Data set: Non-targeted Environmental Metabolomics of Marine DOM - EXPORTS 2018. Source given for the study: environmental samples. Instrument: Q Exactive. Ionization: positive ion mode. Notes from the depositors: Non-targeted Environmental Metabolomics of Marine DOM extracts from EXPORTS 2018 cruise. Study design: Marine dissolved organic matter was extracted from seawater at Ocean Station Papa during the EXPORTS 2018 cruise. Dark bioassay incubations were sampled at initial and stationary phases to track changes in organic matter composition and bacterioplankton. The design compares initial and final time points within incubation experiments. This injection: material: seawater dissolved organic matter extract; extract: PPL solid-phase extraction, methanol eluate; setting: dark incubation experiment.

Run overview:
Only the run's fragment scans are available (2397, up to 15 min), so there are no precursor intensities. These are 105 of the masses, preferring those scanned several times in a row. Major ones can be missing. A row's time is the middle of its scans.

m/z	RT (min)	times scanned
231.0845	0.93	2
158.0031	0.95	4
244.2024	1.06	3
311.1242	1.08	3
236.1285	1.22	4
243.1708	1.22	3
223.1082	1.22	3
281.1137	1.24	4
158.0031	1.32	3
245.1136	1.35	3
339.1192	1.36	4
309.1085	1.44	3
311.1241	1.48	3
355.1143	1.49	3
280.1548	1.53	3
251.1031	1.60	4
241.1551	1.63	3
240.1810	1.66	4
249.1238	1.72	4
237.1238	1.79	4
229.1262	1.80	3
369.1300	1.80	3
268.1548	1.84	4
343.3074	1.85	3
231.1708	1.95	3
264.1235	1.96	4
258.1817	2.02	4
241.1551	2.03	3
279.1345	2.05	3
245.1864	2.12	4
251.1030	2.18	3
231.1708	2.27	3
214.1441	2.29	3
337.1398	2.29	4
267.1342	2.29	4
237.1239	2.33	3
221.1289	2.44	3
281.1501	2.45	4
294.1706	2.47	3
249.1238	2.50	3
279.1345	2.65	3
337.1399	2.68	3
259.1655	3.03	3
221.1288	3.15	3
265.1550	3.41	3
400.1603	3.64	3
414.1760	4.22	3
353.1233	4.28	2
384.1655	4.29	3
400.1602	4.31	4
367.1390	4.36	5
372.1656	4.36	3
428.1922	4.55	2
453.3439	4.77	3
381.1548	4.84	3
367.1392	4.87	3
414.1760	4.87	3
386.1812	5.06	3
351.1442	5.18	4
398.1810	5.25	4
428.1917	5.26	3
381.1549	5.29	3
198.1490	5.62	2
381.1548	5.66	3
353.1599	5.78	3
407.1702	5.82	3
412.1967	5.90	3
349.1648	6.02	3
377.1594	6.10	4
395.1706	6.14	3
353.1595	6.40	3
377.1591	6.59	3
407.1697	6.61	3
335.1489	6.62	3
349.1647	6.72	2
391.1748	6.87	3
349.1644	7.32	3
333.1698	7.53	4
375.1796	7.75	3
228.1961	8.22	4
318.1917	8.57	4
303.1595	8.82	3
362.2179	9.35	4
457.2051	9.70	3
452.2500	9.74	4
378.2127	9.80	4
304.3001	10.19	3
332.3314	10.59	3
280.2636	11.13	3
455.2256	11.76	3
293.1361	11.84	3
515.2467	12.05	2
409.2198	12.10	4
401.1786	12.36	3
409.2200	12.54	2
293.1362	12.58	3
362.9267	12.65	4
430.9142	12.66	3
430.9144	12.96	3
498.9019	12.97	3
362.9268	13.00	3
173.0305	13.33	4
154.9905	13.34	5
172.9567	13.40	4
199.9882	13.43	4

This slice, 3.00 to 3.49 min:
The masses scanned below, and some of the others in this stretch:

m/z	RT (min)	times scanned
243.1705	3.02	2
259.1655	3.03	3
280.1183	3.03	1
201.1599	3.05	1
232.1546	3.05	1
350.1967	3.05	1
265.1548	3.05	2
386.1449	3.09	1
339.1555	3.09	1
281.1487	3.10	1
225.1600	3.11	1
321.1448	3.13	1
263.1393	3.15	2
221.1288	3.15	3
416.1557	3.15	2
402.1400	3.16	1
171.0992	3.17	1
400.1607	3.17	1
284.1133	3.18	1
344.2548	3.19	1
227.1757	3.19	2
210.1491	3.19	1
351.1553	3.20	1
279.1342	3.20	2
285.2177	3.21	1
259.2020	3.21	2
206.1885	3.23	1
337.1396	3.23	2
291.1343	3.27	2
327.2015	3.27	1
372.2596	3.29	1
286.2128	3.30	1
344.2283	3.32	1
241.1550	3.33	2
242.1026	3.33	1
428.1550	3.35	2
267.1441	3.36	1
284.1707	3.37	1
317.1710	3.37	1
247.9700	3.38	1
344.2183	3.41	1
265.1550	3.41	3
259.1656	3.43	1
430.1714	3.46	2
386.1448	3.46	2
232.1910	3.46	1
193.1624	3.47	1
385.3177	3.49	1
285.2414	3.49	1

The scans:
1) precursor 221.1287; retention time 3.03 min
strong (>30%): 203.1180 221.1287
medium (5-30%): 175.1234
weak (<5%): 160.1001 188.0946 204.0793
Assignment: Likely formula C12H16N2O2 ([M+H]+, ion C12H17N2O2+).
Fragment ions:
- m/z 221.1287 C12H17N2O2+ precursor
- m/z 203.1180 C12H15N2O+
- m/z 175.1234 C11H15N2+

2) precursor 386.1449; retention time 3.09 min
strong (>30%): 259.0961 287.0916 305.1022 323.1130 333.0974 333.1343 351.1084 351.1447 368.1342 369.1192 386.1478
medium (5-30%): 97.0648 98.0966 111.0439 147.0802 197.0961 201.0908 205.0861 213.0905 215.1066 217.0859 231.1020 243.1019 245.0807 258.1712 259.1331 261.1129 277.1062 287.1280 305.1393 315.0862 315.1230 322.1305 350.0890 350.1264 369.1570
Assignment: Ion formula C17H24NO9+; adduct and structure open.
Fragment ions:
- m/z 386.1478 C17H24NO9+ precursor
- m/z 369.1192 C17H21O9+
- m/z 368.1342 C17H22NO8+
- m/z 351.1084 C17H19O8+
- m/z 333.0974 C17H17O7+
- m/z 323.1130 C16H19O7+
- m/z 315.0862 C17H15O6+
- m/z 305.1022 C16H17O6+
- m/z 287.0916 C16H15O5+
- m/z 261.1129 C15H17O4+
- m/z 259.1331 C16H19O3+
- m/z 259.0961 C15H15O4+
- m/z 245.0807 C14H13O4+
- m/z 243.1019 C15H15O3+
- m/z 231.1020 C14H15O3+
- m/z 217.0859 C13H13O3+
- m/z 215.1066 C14H15O2+
- m/z 213.0905 C14H13O2+
- m/z 205.0861 C12H13O3+
- m/z 201.0908 C13H13O2+
- m/z 197.0961 C14H13O+
- m/z 147.0802 C10H11O+
- m/z 111.0439 C6H7O2+
- m/z 97.0648 C6H9O+

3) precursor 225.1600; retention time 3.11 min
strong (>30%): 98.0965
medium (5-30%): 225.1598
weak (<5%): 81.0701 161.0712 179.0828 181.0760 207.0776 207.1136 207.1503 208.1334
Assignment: Ion formula C12H21N2O2+; adduct and structure open.
Fragment ions:
- m/z 225.1598 C12H21N2O2+ precursor
- m/z 98.0965 C6H12N+

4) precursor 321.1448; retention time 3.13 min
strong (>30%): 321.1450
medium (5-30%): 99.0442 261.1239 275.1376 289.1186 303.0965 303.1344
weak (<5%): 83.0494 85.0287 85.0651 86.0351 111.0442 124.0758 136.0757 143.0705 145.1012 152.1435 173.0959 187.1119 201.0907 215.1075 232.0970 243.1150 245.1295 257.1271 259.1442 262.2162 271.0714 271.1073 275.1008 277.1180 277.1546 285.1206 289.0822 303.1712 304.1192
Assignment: Ion formula C16H21N2O5+; adduct and structure open.
Fragment ions:
- m/z 321.1450 C16H21N2O5+ precursor
- m/z 304.1192 C16H18NO5+
- m/z 303.1344 C16H19N2O4+
- m/z 289.1186 C15H17N2O4+
- m/z 277.1546 C15H21N2O3+
- m/z 277.1180 C14H17N2O4+
- m/z 271.1073 C15H15N2O3+
- m/z 261.1239 C14H17N2O3+
- m/z 259.1442 C15H19N2O2+
- m/z 245.1295 C14H17N2O2+
- m/z 232.0970 C13H14NO3+
- m/z 215.1075 C14H15O2+
- m/z 201.0907 C13H13O2+
- m/z 187.1119 C13H15O+
- m/z 173.0959 C12H13O+
- m/z 152.1435 C10H18N+
- m/z 145.1012 C11H13+
- m/z 143.0705 C7H11O3+
- m/z 136.0757 C8H10NO+
- m/z 124.0758 C7H10NO+
- m/z 111.0442 C6H7O2+
- m/z 99.0442 C5H7O2+
- m/z 85.0651 C5H9O+
- m/z 85.0287 C4H5O2+
- m/z 83.0494 C5H7O+

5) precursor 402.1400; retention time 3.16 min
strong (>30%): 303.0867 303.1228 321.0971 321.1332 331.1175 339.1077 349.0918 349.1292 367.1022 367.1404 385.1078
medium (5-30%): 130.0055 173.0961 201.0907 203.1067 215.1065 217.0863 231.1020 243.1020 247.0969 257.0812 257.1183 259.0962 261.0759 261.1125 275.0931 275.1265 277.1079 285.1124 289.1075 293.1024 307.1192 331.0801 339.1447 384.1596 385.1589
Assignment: Likely formula C17H20O10 ([M+NH4]+, ion C17H24NO10+).
Fragment ions:
- m/z 367.1022 C17H19O9+
- m/z 349.0918 C17H17O8+
- m/z 339.1077 C16H19O8+
- m/z 321.0971 C16H17O7+
- m/z 303.0867 C16H15O6+
- m/z 293.1024 C15H17O6+
- m/z 289.1075 C16H17O5+
- m/z 277.1079 C15H17O5+
- m/z 261.1125 C15H17O4+
- m/z 261.0759 C14H13O5+
- m/z 259.0962 C15H15O4+
- m/z 257.1183 C16H17O3+
- m/z 257.0812 C15H13O4+
- m/z 247.0969 C14H15O4+
- m/z 243.1020 C15H15O3+
- m/z 231.1020 C14H15O3+
- m/z 217.0863 C13H13O3+
- m/z 215.1065 C14H15O2+
- m/z 203.1067 C13H15O2+
- m/z 201.0907 C13H13O2+
- m/z 173.0961 C12H13O+

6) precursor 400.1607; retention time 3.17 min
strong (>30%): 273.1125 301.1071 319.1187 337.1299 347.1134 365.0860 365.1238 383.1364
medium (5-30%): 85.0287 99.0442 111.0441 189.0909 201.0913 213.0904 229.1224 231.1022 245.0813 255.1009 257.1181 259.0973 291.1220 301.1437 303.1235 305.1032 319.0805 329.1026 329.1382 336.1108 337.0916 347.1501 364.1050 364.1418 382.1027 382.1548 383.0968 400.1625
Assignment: Likely formula C18H22O9 ([M+NH4]+, ion C18H26NO9+).
Fragment ions:
- m/z 400.1625 C18H26NO9+ precursor
- m/z 365.1238 C18H21O8+
- m/z 347.1134 C18H19O7+
- m/z 337.0916 C16H17O8+
- m/z 329.1026 C18H17O6+
- m/z 319.1187 C17H19O6+
- m/z 319.0805 C16H15O7+
- m/z 305.1032 C16H17O6+
- m/z 303.1235 C17H19O5+
- m/z 301.1071 C17H17O5+
- m/z 273.1125 C16H17O4+
- m/z 259.0973 C15H15O4+
- m/z 257.1181 C16H17O3+
- m/z 255.1009 C16H15O3+
- m/z 231.1022 C14H15O3+
- m/z 229.1224 C15H17O2+
- m/z 213.0904 C14H13O2+
- m/z 201.0913 C13H13O2+
- m/z 189.0909 C12H13O2+
- m/z 111.0441 C6H7O2+
- m/z 99.0442 C5H7O2+
- m/z 85.0287 C4H5O2+

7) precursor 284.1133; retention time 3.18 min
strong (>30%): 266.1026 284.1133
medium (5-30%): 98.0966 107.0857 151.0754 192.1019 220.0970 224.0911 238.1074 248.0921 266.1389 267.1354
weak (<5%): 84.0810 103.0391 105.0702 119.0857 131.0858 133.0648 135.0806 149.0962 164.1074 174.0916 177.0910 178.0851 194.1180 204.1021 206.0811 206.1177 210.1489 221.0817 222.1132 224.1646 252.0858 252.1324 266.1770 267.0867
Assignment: Likely formula C13H17NO6 ([M+H]+, ion C13H18NO6+).
Fragment ions:
- m/z 284.1133 C13H18NO6+ precursor
- m/z 266.1026 C13H16NO5+
- m/z 248.0921 C13H14NO4+
- m/z 238.1074 C12H16NO4+
- m/z 224.0911 C11H14NO4+
- m/z 221.0817 C12H13O4+
- m/z 220.0970 C12H14NO3+
- m/z 206.0811 C11H12NO3+
- m/z 192.1019 C11H14NO2+
- m/z 151.0754 C9H11O2+
- m/z 133.0648 C9H9O+
- m/z 107.0857 C8H11+
- m/z 98.0966 C6H12N+

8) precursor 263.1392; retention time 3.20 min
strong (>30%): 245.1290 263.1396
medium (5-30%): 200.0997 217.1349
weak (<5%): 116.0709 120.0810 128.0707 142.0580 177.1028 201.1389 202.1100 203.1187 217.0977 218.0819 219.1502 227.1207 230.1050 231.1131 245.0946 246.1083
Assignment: Ion formula C14H19N2O3+; adduct and structure open.
Fragment ions:
- m/z 263.1396 C14H19N2O3+ precursor
- m/z 245.1290 C14H17N2O2+
- m/z 231.1131 C13H15N2O2+
- m/z 116.0709 C5H10NO2+

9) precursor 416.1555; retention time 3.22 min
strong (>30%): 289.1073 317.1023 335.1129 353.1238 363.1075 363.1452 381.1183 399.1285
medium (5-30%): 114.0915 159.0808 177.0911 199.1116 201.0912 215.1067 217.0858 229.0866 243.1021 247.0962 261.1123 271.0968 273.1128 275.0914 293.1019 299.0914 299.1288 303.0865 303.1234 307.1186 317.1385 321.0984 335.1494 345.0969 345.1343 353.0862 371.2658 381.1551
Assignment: Ion formula C18H26NO10+; adduct and structure open.
Fragment ions:
- m/z 399.1285 C18H23O10+
- m/z 381.1183 C18H21O9+
- m/z 363.1075 C18H19O8+
- m/z 353.1238 C17H21O8+
- m/z 353.0862 C16H17O9+
- m/z 345.0969 C18H17O7+
- m/z 335.1129 C17H19O7+
- m/z 317.1023 C17H17O6+
- m/z 307.1186 C16H19O6+
- m/z 303.1234 C17H19O5+
- m/z 303.0865 C16H15O6+
- m/z 299.0914 C17H15O5+
- m/z 293.1019 C15H17O6+
- m/z 289.1073 C16H17O5+
- m/z 275.0914 C15H15O5+
- m/z 273.1128 C16H17O4+
- m/z 271.0968 C16H15O4+
- m/z 261.1123 C15H17O4+
- m/z 247.0962 C14H15O4+
- m/z 243.1021 C15H15O3+
- m/z 217.0858 C13H13O3+
- m/z 215.1067 C14H15O2+
- m/z 201.0912 C13H13O2+
- m/z 199.1116 C14H15O+
- m/z 177.0911 C11H13O2+
- m/z 159.0808 C11H11O+

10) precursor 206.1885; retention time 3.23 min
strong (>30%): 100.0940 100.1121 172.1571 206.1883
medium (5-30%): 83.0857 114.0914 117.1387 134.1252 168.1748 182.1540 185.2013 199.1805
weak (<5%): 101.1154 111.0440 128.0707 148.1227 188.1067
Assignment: Low-mass fragments fit 168.1748 C11H22N+, 100.1121 C6H14N+, 83.0857 C6H11+.

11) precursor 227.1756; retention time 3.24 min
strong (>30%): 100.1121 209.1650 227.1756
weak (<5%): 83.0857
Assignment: Ion formula C12H23N2O2+; adduct and structure open.
Fragment ions:
- m/z 227.1756 C12H23N2O2+ precursor
- m/z 209.1650 C12H21N2O+
- m/z 100.1121 C6H14N+
- m/z 83.0857 C6H11+

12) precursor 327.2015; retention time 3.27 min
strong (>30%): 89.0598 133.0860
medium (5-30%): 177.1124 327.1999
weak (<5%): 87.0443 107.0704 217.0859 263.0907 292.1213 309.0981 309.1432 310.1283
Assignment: [M+H]+ of C14H30O8; probably heptaethylene glycol, OCCOCCOCCOCCOCCOCCOCCO or a near isomer.
Possible structures for C14H30O8 [M+H]+ (probability):
- heptaethylene glycol, OCCOCCOCCOCCOCCOCCOCCO, p=0.14
- not listed, p=0.86
Fragment ions:
- m/z 327.1999 C14H31O8+ precursor
- m/z 177.1124 C8H17O4+
- m/z 133.0860 C6H13O3+
- m/z 89.0598 C4H9O2+

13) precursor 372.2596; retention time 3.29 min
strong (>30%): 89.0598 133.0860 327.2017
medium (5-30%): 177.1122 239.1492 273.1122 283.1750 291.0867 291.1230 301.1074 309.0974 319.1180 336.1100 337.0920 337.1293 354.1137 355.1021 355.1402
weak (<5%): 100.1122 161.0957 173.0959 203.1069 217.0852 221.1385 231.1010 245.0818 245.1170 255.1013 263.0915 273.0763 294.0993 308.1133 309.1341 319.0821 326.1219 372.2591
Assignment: Likely formula C16H34O8 ([M+NH4]+, ion C16H38NO8+). Class: Organooxygen compounds.
Possible structures for C16H34O8 [M+NH4]+ (probability):
- CCOCCOCCOCCOCCOCCOCCOCCO, p=0.20
- not listed, p=0.80
Fragment ions:
- m/z 372.2591 C16H38NO8+ precursor
- m/z 327.2017 C14H31O8+
- m/z 283.1750 C12H27O7+
- m/z 239.1492 C10H23O6+
- m/z 177.1122 C8H17O4+
- m/z 133.0860 C6H13O3+
- m/z 89.0598 C4H9O2+

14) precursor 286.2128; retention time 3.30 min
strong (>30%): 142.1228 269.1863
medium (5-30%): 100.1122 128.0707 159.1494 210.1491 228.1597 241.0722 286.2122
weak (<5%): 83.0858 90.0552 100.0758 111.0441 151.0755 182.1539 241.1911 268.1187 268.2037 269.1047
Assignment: Likely formula C14H27N3O3 ([M+H]+, ion C14H28N3O3+).
Possible structures for C14H27N3O3 [M+H]+ (probability):
- CC(=O)NCCCCCCNC(=O)CCCCC(N)=O (in silico), p=0.19
- not listed, p=0.81
Fragment ions:
- m/z 286.2122 C14H28N3O3+ precursor
- m/z 269.1863 C14H25N2O3+
- m/z 228.1597 C12H22NO3+
- m/z 210.1491 C12H20NO2+
- m/z 159.1494 C8H19N2O+
- m/z 142.1228 C8H16NO+
- m/z 128.0707 C6H10NO2+
- m/z 100.1122 C6H14N+
- m/z 100.0758 C5H10NO+
- m/z 83.0858 C6H11+

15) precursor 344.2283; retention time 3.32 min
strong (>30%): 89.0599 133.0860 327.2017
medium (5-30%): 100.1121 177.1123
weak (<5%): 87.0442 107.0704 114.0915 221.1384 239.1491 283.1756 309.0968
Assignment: Elutes with scan 12, and together they fit one molecule, C14H30O8, as [M+H]+ there and [M+NH4]+ here. C14H30O8, seen as [M+NH4]+; assigned to heptaethylene glycol, OCCOCCOCCOCCOCCOCCOCCO.
Possible structures for C14H30O8 [M+NH4]+ (probability):
- heptaethylene glycol, OCCOCCOCCOCCOCCOCCOCCO, p=0.95
- not listed, p=0.05
Fragment ions:
- m/z 327.2017 C14H31O8+
- m/z 283.1756 C12H27O7+ from *OCCOCCOCCOCCOCCOCCO
- m/z 177.1123 C8H17O4+ from *CCOCCOCCOCCO
- m/z 133.0860 C6H13O3+ from *CCOCCOCCO
- m/z 89.0599 C4H9O2+ from *CCOCCO

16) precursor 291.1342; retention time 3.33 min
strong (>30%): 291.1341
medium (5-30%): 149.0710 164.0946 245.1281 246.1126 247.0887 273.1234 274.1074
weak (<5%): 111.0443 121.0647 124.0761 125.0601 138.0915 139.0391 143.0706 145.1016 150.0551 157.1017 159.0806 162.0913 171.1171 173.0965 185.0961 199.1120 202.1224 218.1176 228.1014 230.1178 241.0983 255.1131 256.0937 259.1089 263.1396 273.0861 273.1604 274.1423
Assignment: Ion formula C15H19N2O4+; adduct and structure open.
Fragment ions:
- m/z 291.1341 C15H19N2O4+ precursor
- m/z 274.1074 C15H16NO4+
- m/z 273.1234 C15H17N2O3+
- m/z 263.1396 C14H19N2O3+
- m/z 259.1089 C14H15N2O3+
- m/z 255.1131 C15H15N2O2+
- m/z 246.1126 C14H16NO3+
- m/z 245.1281 C14H17N2O2+
- m/z 241.0983 C14H13N2O2+
- m/z 230.1178 C14H16NO2+
- m/z 228.1014 C14H14NO2+
- m/z 218.1176 C13H16NO2+
- m/z 202.1224 C13H16NO+
- m/z 199.1120 C14H15O+
- m/z 185.0961 C13H13O+
- m/z 173.0965 C12H13O+
- m/z 171.1171 C13H15+
- m/z 164.0946 C9H12N2O+•
- m/z 162.0913 C10H12NO+
- m/z 159.0806 C11H11O+
- m/z 157.1017 C12H13+
- m/z 150.0551 C8H8NO2+
- m/z 149.0710 C8H9N2O+
- m/z 145.1016 C11H13+
- m/z 143.0706 C7H11O3+
- m/z 139.0391 C7H7O3+
- m/z 138.0915 C8H12NO+
- m/z 125.0601 C7H9O2+
- m/z 124.0761 C7H10NO+
- m/z 121.0647 C8H9O+
- m/z 111.0443 C6H7O2+

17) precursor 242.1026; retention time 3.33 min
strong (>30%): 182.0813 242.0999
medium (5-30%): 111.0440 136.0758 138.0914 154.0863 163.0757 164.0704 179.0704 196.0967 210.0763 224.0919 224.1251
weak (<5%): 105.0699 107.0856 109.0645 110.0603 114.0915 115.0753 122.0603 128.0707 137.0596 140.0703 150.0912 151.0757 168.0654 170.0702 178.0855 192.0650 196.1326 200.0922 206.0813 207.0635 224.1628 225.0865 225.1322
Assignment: Likely formula C11H15NO5 ([M+H]+, ion C11H16NO5+).
Fragment ions:
- m/z 242.0999 C11H16NO5+ precursor
- m/z 224.0919 C11H14NO4+
- m/z 210.0763 C10H12NO4+
- m/z 196.0967 C10H14NO3+
- m/z 182.0813 C9H12NO3+
- m/z 179.0704 C10H11O3+
- m/z 178.0855 C10H12NO2+
- m/z 168.0654 C8H10NO3+
- m/z 164.0704 C9H10NO2+
- m/z 163.0757 C10H11O2+
- m/z 154.0863 C8H12NO2+
- m/z 150.0912 C9H12NO+
- m/z 140.0703 C7H10NO2+
- m/z 138.0914 C8H12NO+
- m/z 136.0758 C8H10NO+
- m/z 114.0915 C6H12NO+
- m/z 111.0440 C6H7O2+

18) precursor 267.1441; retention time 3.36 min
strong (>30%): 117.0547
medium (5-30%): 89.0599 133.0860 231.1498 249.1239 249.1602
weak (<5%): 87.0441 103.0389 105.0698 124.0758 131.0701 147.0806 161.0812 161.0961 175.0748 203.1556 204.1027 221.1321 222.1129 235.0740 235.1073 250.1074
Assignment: Likely formula C11H22O7 ([M+H]+, ion C11H23O7+). Class: Carboxylic acids and derivatives.
Fragment ions:
- m/z 133.0860 C6H13O3+
- m/z 117.0547 C5H9O3+
- m/z 89.0599 C4H9O2+

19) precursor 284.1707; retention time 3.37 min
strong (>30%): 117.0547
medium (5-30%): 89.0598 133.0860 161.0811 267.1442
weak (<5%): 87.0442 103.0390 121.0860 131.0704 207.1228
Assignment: Elutes with scan 18, and the two masses fit one molecule, C11H22O7, as [M+H]+ there and [M+NH4]+ here. Tentatively COC(=O)COCCOCCOCCOCCO (C11H22O7, [M+NH4]+).
Possible structures for C11H22O7 [M+NH4]+ (probability):
- COC(=O)COCCOCCOCCOCCO, p=0.69
- not listed, p=0.31
Fragment ions:
- m/z 267.1442 C11H23O7+
- m/z 133.0860 C6H13O3+
- m/z 117.0547 C5H9O3+
- m/z 89.0598 C4H9O2+

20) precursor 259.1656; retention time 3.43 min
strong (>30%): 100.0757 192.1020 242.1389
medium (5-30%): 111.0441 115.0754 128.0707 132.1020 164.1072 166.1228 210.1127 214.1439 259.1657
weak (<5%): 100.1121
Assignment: Likely formula C12H22N2O4 ([M+H]+, ion C12H23N2O4+).
Fragment ions:
- m/z 259.1657 C12H23N2O4+ precursor
- m/z 242.1389 C12H20NO4+
- m/z 214.1439 C11H20NO3+
- m/z 210.1127 C11H16NO3+
- m/z 192.1020 C11H14NO2+
- m/z 166.1228 C10H16NO+
- m/z 164.1072 C10H14NO+
- m/z 132.1020 C6H14NO2+
- m/z 128.0707 C6H10NO2+
- m/z 115.0754 C6H11O2+
- m/z 111.0441 C6H7O2+
- m/z 100.0757 C5H10NO+

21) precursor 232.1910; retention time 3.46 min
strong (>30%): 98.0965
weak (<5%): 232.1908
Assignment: Ion formula C12H26NO3+; adduct and structure open.
Fragment ions:
- m/z 232.1908 C12H26NO3+ precursor
- m/z 98.0965 C6H12N+

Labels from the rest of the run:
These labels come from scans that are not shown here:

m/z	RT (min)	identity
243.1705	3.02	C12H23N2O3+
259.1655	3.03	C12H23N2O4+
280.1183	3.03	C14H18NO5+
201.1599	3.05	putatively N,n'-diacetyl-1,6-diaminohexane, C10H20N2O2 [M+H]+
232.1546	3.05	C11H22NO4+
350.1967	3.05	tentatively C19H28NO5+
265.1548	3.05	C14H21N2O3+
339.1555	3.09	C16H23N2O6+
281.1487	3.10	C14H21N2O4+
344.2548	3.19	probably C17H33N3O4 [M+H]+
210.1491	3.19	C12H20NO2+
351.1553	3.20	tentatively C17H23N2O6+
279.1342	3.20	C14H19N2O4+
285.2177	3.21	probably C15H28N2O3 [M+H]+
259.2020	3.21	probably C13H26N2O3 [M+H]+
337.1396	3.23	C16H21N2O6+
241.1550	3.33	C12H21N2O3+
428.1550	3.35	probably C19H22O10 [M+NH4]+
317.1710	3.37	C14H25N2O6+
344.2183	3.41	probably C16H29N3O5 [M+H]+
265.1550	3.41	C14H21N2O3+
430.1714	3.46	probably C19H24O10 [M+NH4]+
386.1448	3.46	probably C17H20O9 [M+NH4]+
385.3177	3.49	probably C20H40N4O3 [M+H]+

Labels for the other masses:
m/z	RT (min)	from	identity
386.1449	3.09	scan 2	C17H24NO9+
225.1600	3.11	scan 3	C12H21N2O2+
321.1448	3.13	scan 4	C16H21N2O5+
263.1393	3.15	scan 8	C14H19N2O3+
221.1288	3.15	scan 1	probably C12H16N2O2 [M+H]+
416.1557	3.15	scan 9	C18H26NO10+
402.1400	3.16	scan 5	probably C17H20O10 [M+NH4]+
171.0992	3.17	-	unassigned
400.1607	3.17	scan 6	probably C18H22O9 [M+NH4]+
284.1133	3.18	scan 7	probably C13H17NO6 [M+H]+
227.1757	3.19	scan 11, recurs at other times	C12H23N2O2+ (perhaps background, or a peak's tail)
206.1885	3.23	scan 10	unassigned
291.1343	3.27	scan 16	C15H19N2O4+
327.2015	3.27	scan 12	likely heptaethylene glycol or an isomer, C14H30O8 [M+H]+, usually a lab contaminant
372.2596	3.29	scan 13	probably C16H34O8 [M+NH4]+
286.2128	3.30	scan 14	probably C14H27N3O3 [M+H]+
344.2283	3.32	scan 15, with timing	probably [M+NH4]+ of the molecule that gives 327.2015 (likely heptaethylene glycol or an isomer), usually a lab contaminant
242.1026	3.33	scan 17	probably C11H15NO5 [M+H]+
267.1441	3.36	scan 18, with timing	probably [M+H]+ of the molecule that gives 284.1707 (tentatively COC(=O)COCCOCCOCCOCCO), usually a lab contaminant
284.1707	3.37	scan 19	tentatively COC(=O)COCCOCCOCCOCCO, C11H22O7 [M+NH4]+, usually a lab contaminant
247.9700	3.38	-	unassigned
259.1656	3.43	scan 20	probably C12H22N2O4 [M+H]+
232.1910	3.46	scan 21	C12H26NO3+
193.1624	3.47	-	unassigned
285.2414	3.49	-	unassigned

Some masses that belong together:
- At 3.27 min, 2 masses probably come from one molecule, likely heptaethylene glycol or an isomer (C14H30O8), usually a lab contaminant: 327.2015 [M+H]+ and 344.2283 [M+NH4]+.
- At 3.37 min, 2 masses probably come from one molecule, tentatively COC(=O)COCCOCCOCCOCCO (C11H22O7), usually a lab contaminant: 284.1707 [M+NH4]+ and 267.1441 [M+H]+.